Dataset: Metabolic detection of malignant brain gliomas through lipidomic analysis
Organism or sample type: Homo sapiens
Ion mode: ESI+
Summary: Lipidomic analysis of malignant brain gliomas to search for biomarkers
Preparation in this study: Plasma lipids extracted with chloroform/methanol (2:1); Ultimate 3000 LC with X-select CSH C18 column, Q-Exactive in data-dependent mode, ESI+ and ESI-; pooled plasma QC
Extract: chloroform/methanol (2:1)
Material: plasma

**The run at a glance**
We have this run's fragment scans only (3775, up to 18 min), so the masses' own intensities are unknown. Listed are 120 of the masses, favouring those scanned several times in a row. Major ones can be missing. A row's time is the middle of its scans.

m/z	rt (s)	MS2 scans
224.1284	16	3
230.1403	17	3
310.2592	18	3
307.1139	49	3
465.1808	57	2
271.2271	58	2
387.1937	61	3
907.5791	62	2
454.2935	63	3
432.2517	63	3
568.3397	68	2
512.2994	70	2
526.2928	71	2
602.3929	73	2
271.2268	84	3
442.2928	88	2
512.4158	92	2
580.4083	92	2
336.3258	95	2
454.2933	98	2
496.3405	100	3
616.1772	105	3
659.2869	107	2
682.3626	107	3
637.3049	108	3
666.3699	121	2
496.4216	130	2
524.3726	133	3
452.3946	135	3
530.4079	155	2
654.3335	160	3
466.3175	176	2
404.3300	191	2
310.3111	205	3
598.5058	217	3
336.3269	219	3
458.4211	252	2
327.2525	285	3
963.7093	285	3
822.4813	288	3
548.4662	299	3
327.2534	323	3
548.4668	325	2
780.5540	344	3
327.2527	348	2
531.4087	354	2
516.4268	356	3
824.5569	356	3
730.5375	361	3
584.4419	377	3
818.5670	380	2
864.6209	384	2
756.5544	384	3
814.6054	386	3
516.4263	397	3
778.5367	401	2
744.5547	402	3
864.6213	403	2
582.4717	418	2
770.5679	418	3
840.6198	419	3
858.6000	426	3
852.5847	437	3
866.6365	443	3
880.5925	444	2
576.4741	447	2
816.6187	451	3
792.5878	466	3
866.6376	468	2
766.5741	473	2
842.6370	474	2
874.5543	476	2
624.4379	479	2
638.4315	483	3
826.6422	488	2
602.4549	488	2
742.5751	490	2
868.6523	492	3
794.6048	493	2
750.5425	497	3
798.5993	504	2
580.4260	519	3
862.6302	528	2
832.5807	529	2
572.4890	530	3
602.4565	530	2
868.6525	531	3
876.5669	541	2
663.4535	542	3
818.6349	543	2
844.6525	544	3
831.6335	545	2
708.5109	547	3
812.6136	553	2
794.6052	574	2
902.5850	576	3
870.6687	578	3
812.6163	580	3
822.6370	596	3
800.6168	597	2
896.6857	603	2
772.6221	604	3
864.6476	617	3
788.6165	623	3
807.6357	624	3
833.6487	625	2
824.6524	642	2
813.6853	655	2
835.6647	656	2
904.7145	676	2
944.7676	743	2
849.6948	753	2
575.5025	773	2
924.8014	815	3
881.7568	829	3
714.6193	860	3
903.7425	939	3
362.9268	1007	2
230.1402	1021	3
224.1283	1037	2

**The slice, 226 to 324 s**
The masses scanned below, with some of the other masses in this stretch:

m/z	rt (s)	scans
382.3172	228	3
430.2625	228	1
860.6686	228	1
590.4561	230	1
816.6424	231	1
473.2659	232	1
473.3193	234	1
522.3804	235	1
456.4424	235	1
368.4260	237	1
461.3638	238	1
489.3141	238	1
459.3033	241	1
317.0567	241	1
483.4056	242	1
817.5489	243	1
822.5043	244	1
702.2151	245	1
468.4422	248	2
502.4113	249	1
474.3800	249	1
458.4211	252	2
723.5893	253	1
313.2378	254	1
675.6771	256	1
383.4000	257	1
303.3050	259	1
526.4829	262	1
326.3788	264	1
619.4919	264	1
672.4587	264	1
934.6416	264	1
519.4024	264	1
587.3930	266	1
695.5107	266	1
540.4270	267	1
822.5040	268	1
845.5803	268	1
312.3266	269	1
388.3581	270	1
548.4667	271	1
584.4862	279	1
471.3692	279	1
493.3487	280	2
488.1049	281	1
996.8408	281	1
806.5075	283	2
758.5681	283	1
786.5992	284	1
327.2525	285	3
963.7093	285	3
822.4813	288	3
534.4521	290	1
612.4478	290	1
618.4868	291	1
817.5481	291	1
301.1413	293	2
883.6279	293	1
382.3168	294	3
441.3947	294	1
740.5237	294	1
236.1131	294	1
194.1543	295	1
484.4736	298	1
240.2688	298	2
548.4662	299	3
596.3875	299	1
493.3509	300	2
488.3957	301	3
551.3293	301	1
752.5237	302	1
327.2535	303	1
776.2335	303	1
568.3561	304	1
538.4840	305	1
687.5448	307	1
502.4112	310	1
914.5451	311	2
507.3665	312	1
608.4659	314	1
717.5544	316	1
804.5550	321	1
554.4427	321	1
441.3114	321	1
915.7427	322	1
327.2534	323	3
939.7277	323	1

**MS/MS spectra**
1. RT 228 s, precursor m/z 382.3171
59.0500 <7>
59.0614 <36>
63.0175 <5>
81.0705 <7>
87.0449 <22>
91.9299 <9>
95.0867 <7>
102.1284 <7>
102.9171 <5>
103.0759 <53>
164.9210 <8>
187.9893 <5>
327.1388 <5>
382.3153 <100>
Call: Small ions: 102.1284 C6H16N+, 95.0867 C7H11+, 87.0449 C4H7O2+, 81.0705 C6H9+, 59.0614 C2H7N2+, 59.0500 C3H7O+. Tentative formulas, best first: C20H40N5O2+ 0.17.

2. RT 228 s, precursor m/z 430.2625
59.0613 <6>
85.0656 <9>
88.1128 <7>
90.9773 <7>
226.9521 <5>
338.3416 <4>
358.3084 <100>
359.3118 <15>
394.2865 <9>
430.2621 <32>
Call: Small ions: 88.1128 C5H14N+, 85.0656 C5H9O+, 59.0613 C2H7N2+.

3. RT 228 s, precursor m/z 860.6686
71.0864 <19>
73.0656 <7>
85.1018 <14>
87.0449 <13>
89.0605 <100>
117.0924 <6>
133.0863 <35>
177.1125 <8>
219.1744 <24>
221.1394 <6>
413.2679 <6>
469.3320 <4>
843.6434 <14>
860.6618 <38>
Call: [M+NH4]+ of C44H90O14; a weak lead is CCCCCCCCCCCCCCCCCCOCCOCCOCCOCCOCCOCCOCCOCCOCCOCCOCCOCCOCCO or something close to it. Estimated probability 0.56. Likely class: Organooxygen compounds.
Peak formulas, by exact mass: 71.0864 C5H11+; 73.0656 C4H9O+; 85.1018 C6H13+; 87.0449 C4H7O2+; 89.0605 C4H9O2+; 117.0924 C6H13O2+; 133.0863 C6H13O3+; 177.1125 C8H17O4+; 219.1744 C15H23O+; 221.1394 C10H21O5+; 413.2679 C26H37O4+; 469.3320 C30H45O4+; 843.6434 C44H91O14+; 860.6618 C44H94NO14+ precursor

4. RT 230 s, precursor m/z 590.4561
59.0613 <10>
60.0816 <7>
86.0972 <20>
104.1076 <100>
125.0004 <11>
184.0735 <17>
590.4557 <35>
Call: Tentatively the lipid LPC O-24:2 (C32H64NO6P, [M+H]+). Estimated probability 0.65.
Peak formulas, by exact mass: 60.0816 C3H10N+; 86.0972 C5H12N+; 104.1076 C5H14NO+; 125.0004 C2H6O4P+; 184.0735 C5H15NO4P+; 590.4557 C32H65NO6P+ precursor

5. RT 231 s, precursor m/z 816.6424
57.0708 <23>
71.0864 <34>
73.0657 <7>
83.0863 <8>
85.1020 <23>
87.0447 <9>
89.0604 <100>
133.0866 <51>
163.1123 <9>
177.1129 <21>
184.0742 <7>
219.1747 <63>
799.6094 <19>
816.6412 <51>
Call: [M+NH4]+ of C42H86O13; a weak lead is CCCCCCCCCCCCCCCCCCOCCOCCOCCOCCOCCOCCOCCOCCOCCOCCOCCOCCO or something close to it. Estimated probability 0.53. Likely class: Organooxygen compounds.
Peak formulas, by exact mass: 57.0708 C4H9+; 71.0864 C5H11+; 73.0657 C4H9O+; 83.0863 C6H11+; 85.1020 C6H13+; 87.0447 C4H7O2+; 89.0604 C4H9O2+; 133.0866 C6H13O3+; 163.1123 C11H15O+; 177.1129 C8H17O4+; 219.1747 C15H23O+; 816.6412 C42H90NO13+ precursor

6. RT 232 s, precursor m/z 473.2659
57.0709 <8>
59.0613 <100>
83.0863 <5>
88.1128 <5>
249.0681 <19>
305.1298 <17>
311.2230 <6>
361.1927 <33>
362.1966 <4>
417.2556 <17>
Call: Small ions: 88.1128 C5H14N+, 83.0863 C6H11+, 59.0613 C2H7N2+, 57.0709 C4H9+.

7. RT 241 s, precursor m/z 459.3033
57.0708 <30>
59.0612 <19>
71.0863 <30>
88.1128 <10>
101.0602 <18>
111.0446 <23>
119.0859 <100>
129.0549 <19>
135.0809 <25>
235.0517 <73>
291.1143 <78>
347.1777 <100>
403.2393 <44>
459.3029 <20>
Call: Tentative composition C28H44O3P+. Estimated probability 0.53.
Ranked candidates for C28H43O3P [M+H]+: 0.33 bis(2,4-ditert-butylphenyl) hydrogen phosphite, CC(C)(C)c1ccc(OP(O)Oc2ccc(C(C)(C)C)cc2C(C)(C)C)c(C(C)(C)C)c1; 0.67 something else
Peak formulas, by exact mass: 57.0708 C4H9+; 71.0863 C5H11+; 119.0859 C9H11+; 235.0517 C12H12O3P+; 291.1143 C16H20O3P+; 347.1777 C20H28O3P+; 403.2393 C24H36O3P+; 459.3029 C28H44O3P+ precursor

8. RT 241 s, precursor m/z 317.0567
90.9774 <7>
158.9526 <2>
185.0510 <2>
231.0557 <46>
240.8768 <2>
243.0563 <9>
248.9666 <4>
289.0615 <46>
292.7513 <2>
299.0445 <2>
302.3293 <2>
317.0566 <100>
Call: Mass differences fit CO to 289.0615, C2H2O3 to 243.0563, C3H2O3 to 231.0557. Tentative formulas, best first: C12H15Cl2N4O2+ 0.36; C13H14N2NaO4S+ 0.10.

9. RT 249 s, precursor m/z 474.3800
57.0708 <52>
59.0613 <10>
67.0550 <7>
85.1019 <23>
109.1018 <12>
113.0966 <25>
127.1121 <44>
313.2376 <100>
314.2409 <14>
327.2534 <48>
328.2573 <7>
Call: Likely formula C26H48O6 ([M+NH4]+, ion C26H52NO6+). Estimated probability 1.00. Likely class: Glycerolipids.
Peak formulas, by exact mass: 57.0708 C4H9+; 67.0550 C5H7+; 85.1019 C6H13+; 109.1018 C8H13+; 113.0966 C7H13O+; 127.1121 C8H15O+; 313.2376 C18H33O4+; 327.2534 C19H35O4+

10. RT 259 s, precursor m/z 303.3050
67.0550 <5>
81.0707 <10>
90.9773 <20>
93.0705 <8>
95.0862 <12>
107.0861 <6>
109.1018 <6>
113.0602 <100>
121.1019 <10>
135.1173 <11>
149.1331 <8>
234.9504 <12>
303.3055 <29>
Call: Tentative composition C22H39+. Possibly formed in the source. Much of the strong signal is not assigned to this ion.

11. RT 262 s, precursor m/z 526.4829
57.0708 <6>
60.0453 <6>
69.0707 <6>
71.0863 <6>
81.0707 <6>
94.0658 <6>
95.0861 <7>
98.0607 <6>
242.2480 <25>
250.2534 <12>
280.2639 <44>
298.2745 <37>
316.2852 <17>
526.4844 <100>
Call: The ion is C32H64NO4+. Estimated probability 0.95.
Peak formulas, by exact mass: 57.0708 C4H9+; 60.0453 C2H6NO+; 69.0707 C5H9+; 71.0863 C5H11+; 81.0707 C6H9+; 94.0658 C6H8N+; 95.0861 C7H11+; 98.0607 C5H8NO+; 242.2480 C15H32NO+; 250.2534 C17H32N+; 280.2639 C18H34NO+; 298.2745 C18H36NO2+; 316.2852 C18H38NO3+; 526.4844 C32H64NO4+ precursor

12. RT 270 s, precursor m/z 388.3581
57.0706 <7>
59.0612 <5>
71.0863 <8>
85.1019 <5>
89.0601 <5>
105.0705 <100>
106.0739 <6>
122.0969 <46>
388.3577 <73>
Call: [M+H]+ of C26H45NO; a weak lead is N-(2-phenylethyl)octadecanamide, CCCCCCCCCCCCCCCCCC(=O)NCCc1ccccc1 or something close to it. This structure is predicted, not taken from a compound database. Estimated probability 0.67. Likely class: Fatty Acyls.
Peak formulas, by exact mass: 57.0706 C4H9+; 71.0863 C5H11+; 85.1019 C6H13+; 105.0705 C8H9+; 122.0969 C8H12N+; 388.3577 C26H46NO+ precursor

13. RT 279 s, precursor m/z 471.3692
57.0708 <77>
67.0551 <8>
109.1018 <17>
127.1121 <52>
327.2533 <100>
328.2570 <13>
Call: Tentative composition C27H51O6+.
Peak formulas, by exact mass: 57.0708 C4H9+; 67.0551 C5H7+; 109.1018 C8H13+; 127.1121 C8H15O+; 327.2533 C19H35O4+

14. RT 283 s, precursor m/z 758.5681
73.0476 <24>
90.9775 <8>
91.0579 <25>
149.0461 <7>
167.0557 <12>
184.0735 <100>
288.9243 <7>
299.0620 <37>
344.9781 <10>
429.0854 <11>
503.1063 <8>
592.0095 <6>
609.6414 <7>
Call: PC 34:2, C42H80NO8P, [M+H]+; phosphatidylcholine by its class-specific fragments.
Peak formulas, by exact mass: 149.0461 C5H9O5+; 184.0735 C5H15NO4P+

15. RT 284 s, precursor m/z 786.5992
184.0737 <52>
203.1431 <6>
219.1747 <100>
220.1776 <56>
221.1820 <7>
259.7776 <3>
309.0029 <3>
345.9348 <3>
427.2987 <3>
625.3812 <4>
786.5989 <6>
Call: [M+H]+ of PC 36:2, C44H84NO8P (rule-based lipid annotation).
Peak formulas, by exact mass: 184.0737 C5H15NO4P+; 203.1431 C14H19O+; 219.1747 C15H23O+; 786.5989 C44H85NO8P+ precursor

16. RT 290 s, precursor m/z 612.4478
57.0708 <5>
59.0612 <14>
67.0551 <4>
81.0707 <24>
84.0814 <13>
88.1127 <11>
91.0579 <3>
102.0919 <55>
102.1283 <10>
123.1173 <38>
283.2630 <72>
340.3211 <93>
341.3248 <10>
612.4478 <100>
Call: Small ions: 123.1173 C9H15+, 102.1283 C6H16N+, 88.1127 C5H14N+, 84.0814 C5H10N+, 81.0707 C6H9+, 59.0612 C2H7N2+, 57.0708 C4H9+.

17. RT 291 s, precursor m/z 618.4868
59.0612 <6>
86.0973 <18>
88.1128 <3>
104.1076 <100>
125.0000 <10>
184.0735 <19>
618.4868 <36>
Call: Probably LPC O-26:2, C34H68NO6P, as [M+H]+. Estimated probability 0.84.
Peak formulas, by exact mass: 86.0973 C5H12N+; 104.1076 C5H14NO+; 125.0000 C2H6O4P+; 184.0735 C5H15NO4P+; 618.4868 C34H69NO6P+ precursor

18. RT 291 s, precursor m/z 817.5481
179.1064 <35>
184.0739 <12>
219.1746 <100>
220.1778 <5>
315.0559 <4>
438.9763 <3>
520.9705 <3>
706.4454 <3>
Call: Tentative composition C48H73N4O7+. This scan alone may not settle the call. Estimated probability 0.70.
Peak formulas, by exact mass: 219.1746 C15H23O+

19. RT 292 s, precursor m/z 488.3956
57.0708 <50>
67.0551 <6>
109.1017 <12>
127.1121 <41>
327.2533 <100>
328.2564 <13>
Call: Tentative composition C27H54NO6+.
Peak formulas, by exact mass: 57.0708 C4H9+; 67.0551 C5H7+; 109.1017 C8H13+; 127.1121 C8H15O+; 327.2533 C19H35O4+

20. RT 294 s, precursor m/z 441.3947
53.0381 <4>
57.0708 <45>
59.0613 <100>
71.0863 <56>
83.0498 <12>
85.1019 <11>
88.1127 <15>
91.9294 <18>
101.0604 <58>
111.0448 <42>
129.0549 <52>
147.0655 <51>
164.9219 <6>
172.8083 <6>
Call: Likely formula C27H52O4 ([M+H]+, ion C27H53O4+). Estimated probability 0.90. Likely class: Fatty Acyls.
Ranked candidates for C27H52O4 [M+H]+: 0.14 CCCCCCCCCCCCCOC(=O)CCCCC(=O)OCCCCCCCC (in silico); 0.86 something else
Peak formulas, by exact mass: 53.0381 C4H5+; 57.0708 C4H9+; 71.0863 C5H11+; 83.0498 C5H7O+; 85.1019 C6H13+; 101.0604 C5H9O2+; 111.0448 C6H7O2+; 129.0549 C6H9O3+; 147.0655 C6H11O4+

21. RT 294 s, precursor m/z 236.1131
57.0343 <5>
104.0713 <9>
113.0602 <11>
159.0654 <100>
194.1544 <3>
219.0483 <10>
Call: Likely triacetin, CC(=O)OCC(COC(C)=O)OC(C)=O or a close isomer (C9H14O6, [M+NH4]+). Estimated probability 0.83.
Ranked candidates for C9H14O6 [M+NH4]+: 0.41 triacetin, CC(=O)OCC(COC(C)=O)OC(C)=O; 0.04 1,1-diacetyloxypropan-2-yl acetate, CC(=O)OC(C)C(OC(C)=O)OC(C)=O; 0.55 something else
Peak formulas, by exact mass: 57.0343 C3H5O+; 113.0602 C6H9O2+; 159.0654 C7H11O4+

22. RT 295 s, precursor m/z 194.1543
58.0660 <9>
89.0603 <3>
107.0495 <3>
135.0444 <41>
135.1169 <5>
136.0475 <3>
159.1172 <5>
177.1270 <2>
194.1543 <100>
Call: Likely formula C12H19NO ([M+H]+, ion C12H20NO+).

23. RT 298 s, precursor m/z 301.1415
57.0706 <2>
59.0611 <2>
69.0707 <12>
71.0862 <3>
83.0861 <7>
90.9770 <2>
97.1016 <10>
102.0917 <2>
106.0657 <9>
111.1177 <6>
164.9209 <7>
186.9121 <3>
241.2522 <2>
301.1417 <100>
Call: Small ions: 111.1177 C8H15+, 106.0657 C7H8N+, 97.1016 C7H13+, 83.0861 C6H11+, 71.0862 C5H11+, 69.0707 C5H9+, 59.0611 C2H7N2+, 57.0706 C4H9+.

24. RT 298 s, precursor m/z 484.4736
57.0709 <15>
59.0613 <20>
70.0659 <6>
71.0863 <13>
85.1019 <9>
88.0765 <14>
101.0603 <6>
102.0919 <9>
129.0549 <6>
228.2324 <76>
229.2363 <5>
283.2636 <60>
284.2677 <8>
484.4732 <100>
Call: Tentative composition C30H62NO3+. Estimated probability 0.66.
Peak formulas, by exact mass: 57.0709 C4H9+; 71.0863 C5H11+; 85.1019 C6H13+; 101.0603 C5H9O2+; 129.0549 C6H9O3+; 228.2324 C14H30NO+; 283.2636 C18H35O2+; 484.4732 C30H62NO3+ precursor

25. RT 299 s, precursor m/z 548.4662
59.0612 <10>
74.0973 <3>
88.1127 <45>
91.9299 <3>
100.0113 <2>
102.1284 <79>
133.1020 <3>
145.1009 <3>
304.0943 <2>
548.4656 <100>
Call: Likely formula C32H63NO4 ([M+Na]+, ion C32H63NNaO4+). This ion alone may not settle the call. Estimated probability 0.70.
Peak formulas, by exact mass: 88.1127 C5H14N+; 102.1284 C6H16N+; 548.4656 C32H63NNaO4+ precursor

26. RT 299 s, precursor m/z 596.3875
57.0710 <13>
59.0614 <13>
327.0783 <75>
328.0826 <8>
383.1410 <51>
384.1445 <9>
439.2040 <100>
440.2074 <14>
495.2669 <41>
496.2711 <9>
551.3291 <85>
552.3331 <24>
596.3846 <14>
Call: Mass differences fit C2H7N to 551.3291. Small ions: 59.0614 C2H7N2+, 57.0710 C4H9+.

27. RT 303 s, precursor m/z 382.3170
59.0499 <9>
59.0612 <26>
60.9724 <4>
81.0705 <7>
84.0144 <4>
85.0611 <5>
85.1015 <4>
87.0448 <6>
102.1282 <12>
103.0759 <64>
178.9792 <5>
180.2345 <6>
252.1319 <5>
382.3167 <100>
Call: Small ions: 102.1282 C6H16N+, 87.0448 C4H7O2+, 85.1015 C6H13+, 81.0705 C6H9+, 59.0612 C2H7N2+, 59.0499 C3H7O+. Tentative formulas, best first: C20H40N5O2+ 0.10.

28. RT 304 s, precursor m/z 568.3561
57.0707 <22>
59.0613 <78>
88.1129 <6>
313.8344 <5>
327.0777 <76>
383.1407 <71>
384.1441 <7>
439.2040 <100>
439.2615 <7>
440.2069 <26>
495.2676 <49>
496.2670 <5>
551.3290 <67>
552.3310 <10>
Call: Likely formula C34H47O4P ([M+NH4]+, ion C34H51NO4P+). Estimated probability 0.89. Likely class: Organic phosphoric acids and derivatives.
Ranked candidates for C34H47O4P [M+NH4]+: 0.44 bis(2,4-ditert-butylphenyl) phenyl phosphate, CC(C)(C)c1ccc(OP(=O)(Oc2ccccc2)Oc2ccc(C(C)(C)C)cc2C(C)(C)C)c(C(C)(C)C)c1; 0.04 CC(C)(C)c1ccc(OP(=O)(Oc2ccc(C(C)(C)C)cc2)Oc2ccc(C(C)(C)C)cc2C(C)(C)C)cc1 (in silico); 0.52 something else
Peak formulas, by exact mass: 57.0707 C4H9+; 327.0777 C18H16O4P+; 383.1407 C22H24O4P+; 439.2040 C26H32O4P+; 495.2676 C30H40O4P+; 551.3290 C34H48O4P+

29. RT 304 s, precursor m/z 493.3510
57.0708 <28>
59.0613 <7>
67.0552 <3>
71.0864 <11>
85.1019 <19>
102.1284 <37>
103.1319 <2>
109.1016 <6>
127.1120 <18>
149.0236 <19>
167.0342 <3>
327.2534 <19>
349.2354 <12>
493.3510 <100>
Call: The ion is C27H50NaO6+. Estimated probability 0.99.
Peak formulas, by exact mass: 57.0708 C4H9+; 67.0552 C5H7+; 71.0864 C5H11+; 85.1019 C6H13+; 109.1016 C8H13+; 127.1120 C8H15O+; 149.0236 C8H5O3+; 167.0342 C8H7O4+; 349.2354 C19H34NaO4+; 493.3510 C27H50NaO6+ precursor

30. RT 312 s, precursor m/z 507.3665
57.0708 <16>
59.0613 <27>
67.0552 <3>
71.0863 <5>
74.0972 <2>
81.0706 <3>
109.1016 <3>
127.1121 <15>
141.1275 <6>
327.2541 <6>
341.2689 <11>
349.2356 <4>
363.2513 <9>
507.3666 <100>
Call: The ion is C28H52NaO6+. Estimated probability 0.98. Likely class: Glycerolipids.
Peak formulas, by exact mass: 57.0708 C4H9+; 67.0552 C5H7+; 71.0863 C5H11+; 81.0706 C6H9+; 109.1016 C8H13+; 127.1121 C8H15O+; 141.1275 C9H17O+; 349.2356 C19H34NaO4+; 363.2513 C20H36NaO4+; 507.3666 C28H52NaO6+ precursor

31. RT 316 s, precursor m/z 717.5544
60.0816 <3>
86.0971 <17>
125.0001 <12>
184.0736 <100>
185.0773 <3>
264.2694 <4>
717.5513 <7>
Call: Tentative composition C39H78N2O7P+.
Peak formulas, by exact mass: 86.0971 C5H12N+; 125.0001 C2H6O4P+; 184.0736 C5H15NO4P+; 717.5513 C39H78N2O7P+ precursor

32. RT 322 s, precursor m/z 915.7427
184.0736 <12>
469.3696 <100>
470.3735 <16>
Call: Tentative composition C58H100NaO6+. Estimated probability 0.56.

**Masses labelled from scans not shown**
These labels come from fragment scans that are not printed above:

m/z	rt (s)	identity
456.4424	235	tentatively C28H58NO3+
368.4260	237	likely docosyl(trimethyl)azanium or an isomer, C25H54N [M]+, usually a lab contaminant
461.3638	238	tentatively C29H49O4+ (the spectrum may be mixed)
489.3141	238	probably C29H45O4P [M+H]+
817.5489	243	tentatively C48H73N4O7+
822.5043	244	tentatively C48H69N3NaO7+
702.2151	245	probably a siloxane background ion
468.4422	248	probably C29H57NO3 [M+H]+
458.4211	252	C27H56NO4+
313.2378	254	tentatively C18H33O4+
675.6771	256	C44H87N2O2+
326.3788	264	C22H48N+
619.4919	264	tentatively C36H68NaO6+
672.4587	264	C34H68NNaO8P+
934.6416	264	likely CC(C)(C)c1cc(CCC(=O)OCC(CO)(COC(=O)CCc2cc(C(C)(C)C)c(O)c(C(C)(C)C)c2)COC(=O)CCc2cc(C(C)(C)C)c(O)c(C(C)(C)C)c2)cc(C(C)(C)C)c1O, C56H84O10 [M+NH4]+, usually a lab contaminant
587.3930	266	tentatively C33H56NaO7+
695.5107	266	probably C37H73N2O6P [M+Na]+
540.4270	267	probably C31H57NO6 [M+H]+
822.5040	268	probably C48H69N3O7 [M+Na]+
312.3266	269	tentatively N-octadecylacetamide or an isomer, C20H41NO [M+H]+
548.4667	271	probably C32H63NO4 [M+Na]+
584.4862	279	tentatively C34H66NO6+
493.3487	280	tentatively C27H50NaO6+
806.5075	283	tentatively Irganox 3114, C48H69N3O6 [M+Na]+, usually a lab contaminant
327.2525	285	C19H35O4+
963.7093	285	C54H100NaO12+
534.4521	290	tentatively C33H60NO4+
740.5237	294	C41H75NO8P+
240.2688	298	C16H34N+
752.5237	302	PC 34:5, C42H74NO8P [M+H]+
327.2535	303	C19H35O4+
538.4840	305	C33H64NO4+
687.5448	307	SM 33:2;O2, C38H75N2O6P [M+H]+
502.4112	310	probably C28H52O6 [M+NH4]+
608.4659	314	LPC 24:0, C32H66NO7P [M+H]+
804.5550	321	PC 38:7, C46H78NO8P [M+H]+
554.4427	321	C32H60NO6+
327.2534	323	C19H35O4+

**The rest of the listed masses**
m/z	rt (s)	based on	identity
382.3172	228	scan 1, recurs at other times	unknown (perhaps background, or a peak's tail)
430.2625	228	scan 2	unknown
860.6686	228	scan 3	tentatively CCCCCCCCCCCCCCCCCCOCCOCCOCCOCCOCCOCCOCCOCCOCCOCCOCCOCCOCCO or an isomer, C44H90O14 [M+NH4]+, usually a lab contaminant
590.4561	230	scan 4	tentatively LPC O-24:2, C32H64NO6P [M+H]+
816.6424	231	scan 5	tentatively CCCCCCCCCCCCCCCCCCOCCOCCOCCOCCOCCOCCOCCOCCOCCOCCOCCOCCO or an isomer, C42H86O13 [M+NH4]+, usually a lab contaminant
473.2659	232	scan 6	unknown
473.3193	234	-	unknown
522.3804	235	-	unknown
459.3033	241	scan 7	tentatively C28H44O3P+
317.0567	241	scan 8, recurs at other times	unknown (perhaps background, or a peak's tail)
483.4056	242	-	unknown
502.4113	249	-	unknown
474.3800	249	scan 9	probably C26H48O6 [M+NH4]+
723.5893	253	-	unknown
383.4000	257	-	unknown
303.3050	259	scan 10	tentatively C22H39+ (the spectrum may be mixed)
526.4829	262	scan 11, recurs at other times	C32H64NO4+ (perhaps background, or a peak's tail)
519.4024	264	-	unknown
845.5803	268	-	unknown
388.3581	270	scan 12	tentatively N-(2-phenylethyl)octadecanamide or an isomer, C26H45NO [M+H]+
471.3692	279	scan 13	tentatively C27H51O6+
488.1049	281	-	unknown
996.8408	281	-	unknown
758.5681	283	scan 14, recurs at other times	PC 34:2, C42H80NO8P [M+H]+ (perhaps background, or a peak's tail)
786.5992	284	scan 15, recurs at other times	PC 36:2, C44H84NO8P [M+H]+ (perhaps background, or a peak's tail)
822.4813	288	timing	probably [M+K]+ of the molecule that gives 806.5075 (tentatively Irganox 3114), usually a lab contaminant
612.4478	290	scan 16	unknown
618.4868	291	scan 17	likely LPC O-26:2, C34H68NO6P [M+H]+
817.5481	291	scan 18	tentatively C48H73N4O7+
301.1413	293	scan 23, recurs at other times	unknown (perhaps background, or a peak's tail)
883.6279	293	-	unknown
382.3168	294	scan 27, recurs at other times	unknown (perhaps background, or a peak's tail)
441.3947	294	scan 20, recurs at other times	probably C27H52O4 [M+H]+ (perhaps background, or a peak's tail)
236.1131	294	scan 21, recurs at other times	likely triacetin or an isomer, C9H14O6 [M+NH4]+ (perhaps background, or a peak's tail)
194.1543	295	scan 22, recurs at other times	probably C12H19NO [M+H]+ (perhaps background, or a peak's tail)
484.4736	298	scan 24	tentatively C30H62NO3+
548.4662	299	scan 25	probably C32H63NO4 [M+Na]+
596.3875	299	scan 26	unknown
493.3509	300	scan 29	C27H50NaO6+
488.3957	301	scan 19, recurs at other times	tentatively C27H54NO6+ (perhaps background, or a peak's tail)
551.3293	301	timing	probably [M+H]+ of the molecule that gives 568.3561 (C34H47O4P)
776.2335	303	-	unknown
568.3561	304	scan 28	probably C34H47O4P [M+NH4]+
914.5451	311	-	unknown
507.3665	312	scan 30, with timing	probably [M+Na]+ of the molecule that gives 502.4112 (C28H52O6)
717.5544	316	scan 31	tentatively C39H78N2O7P+
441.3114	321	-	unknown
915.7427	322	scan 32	tentatively C58H100NaO6+
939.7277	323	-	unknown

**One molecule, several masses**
- At 283 s, 2 masses probably come from one molecule, tentatively Irganox 3114 (C48H69N3O6), usually a lab contaminant: 806.5075 [M+Na]+ and 822.4813 [M+K]+.
- At 304 s, 2 masses probably come from one molecule, C34H47O4P: 568.3561 [M+NH4]+ and 551.3293 [M+H]+.
- At 310 s, 2 masses probably come from one molecule, C28H52O6: 502.4112 [M+NH4]+ and 507.3665 [M+Na]+.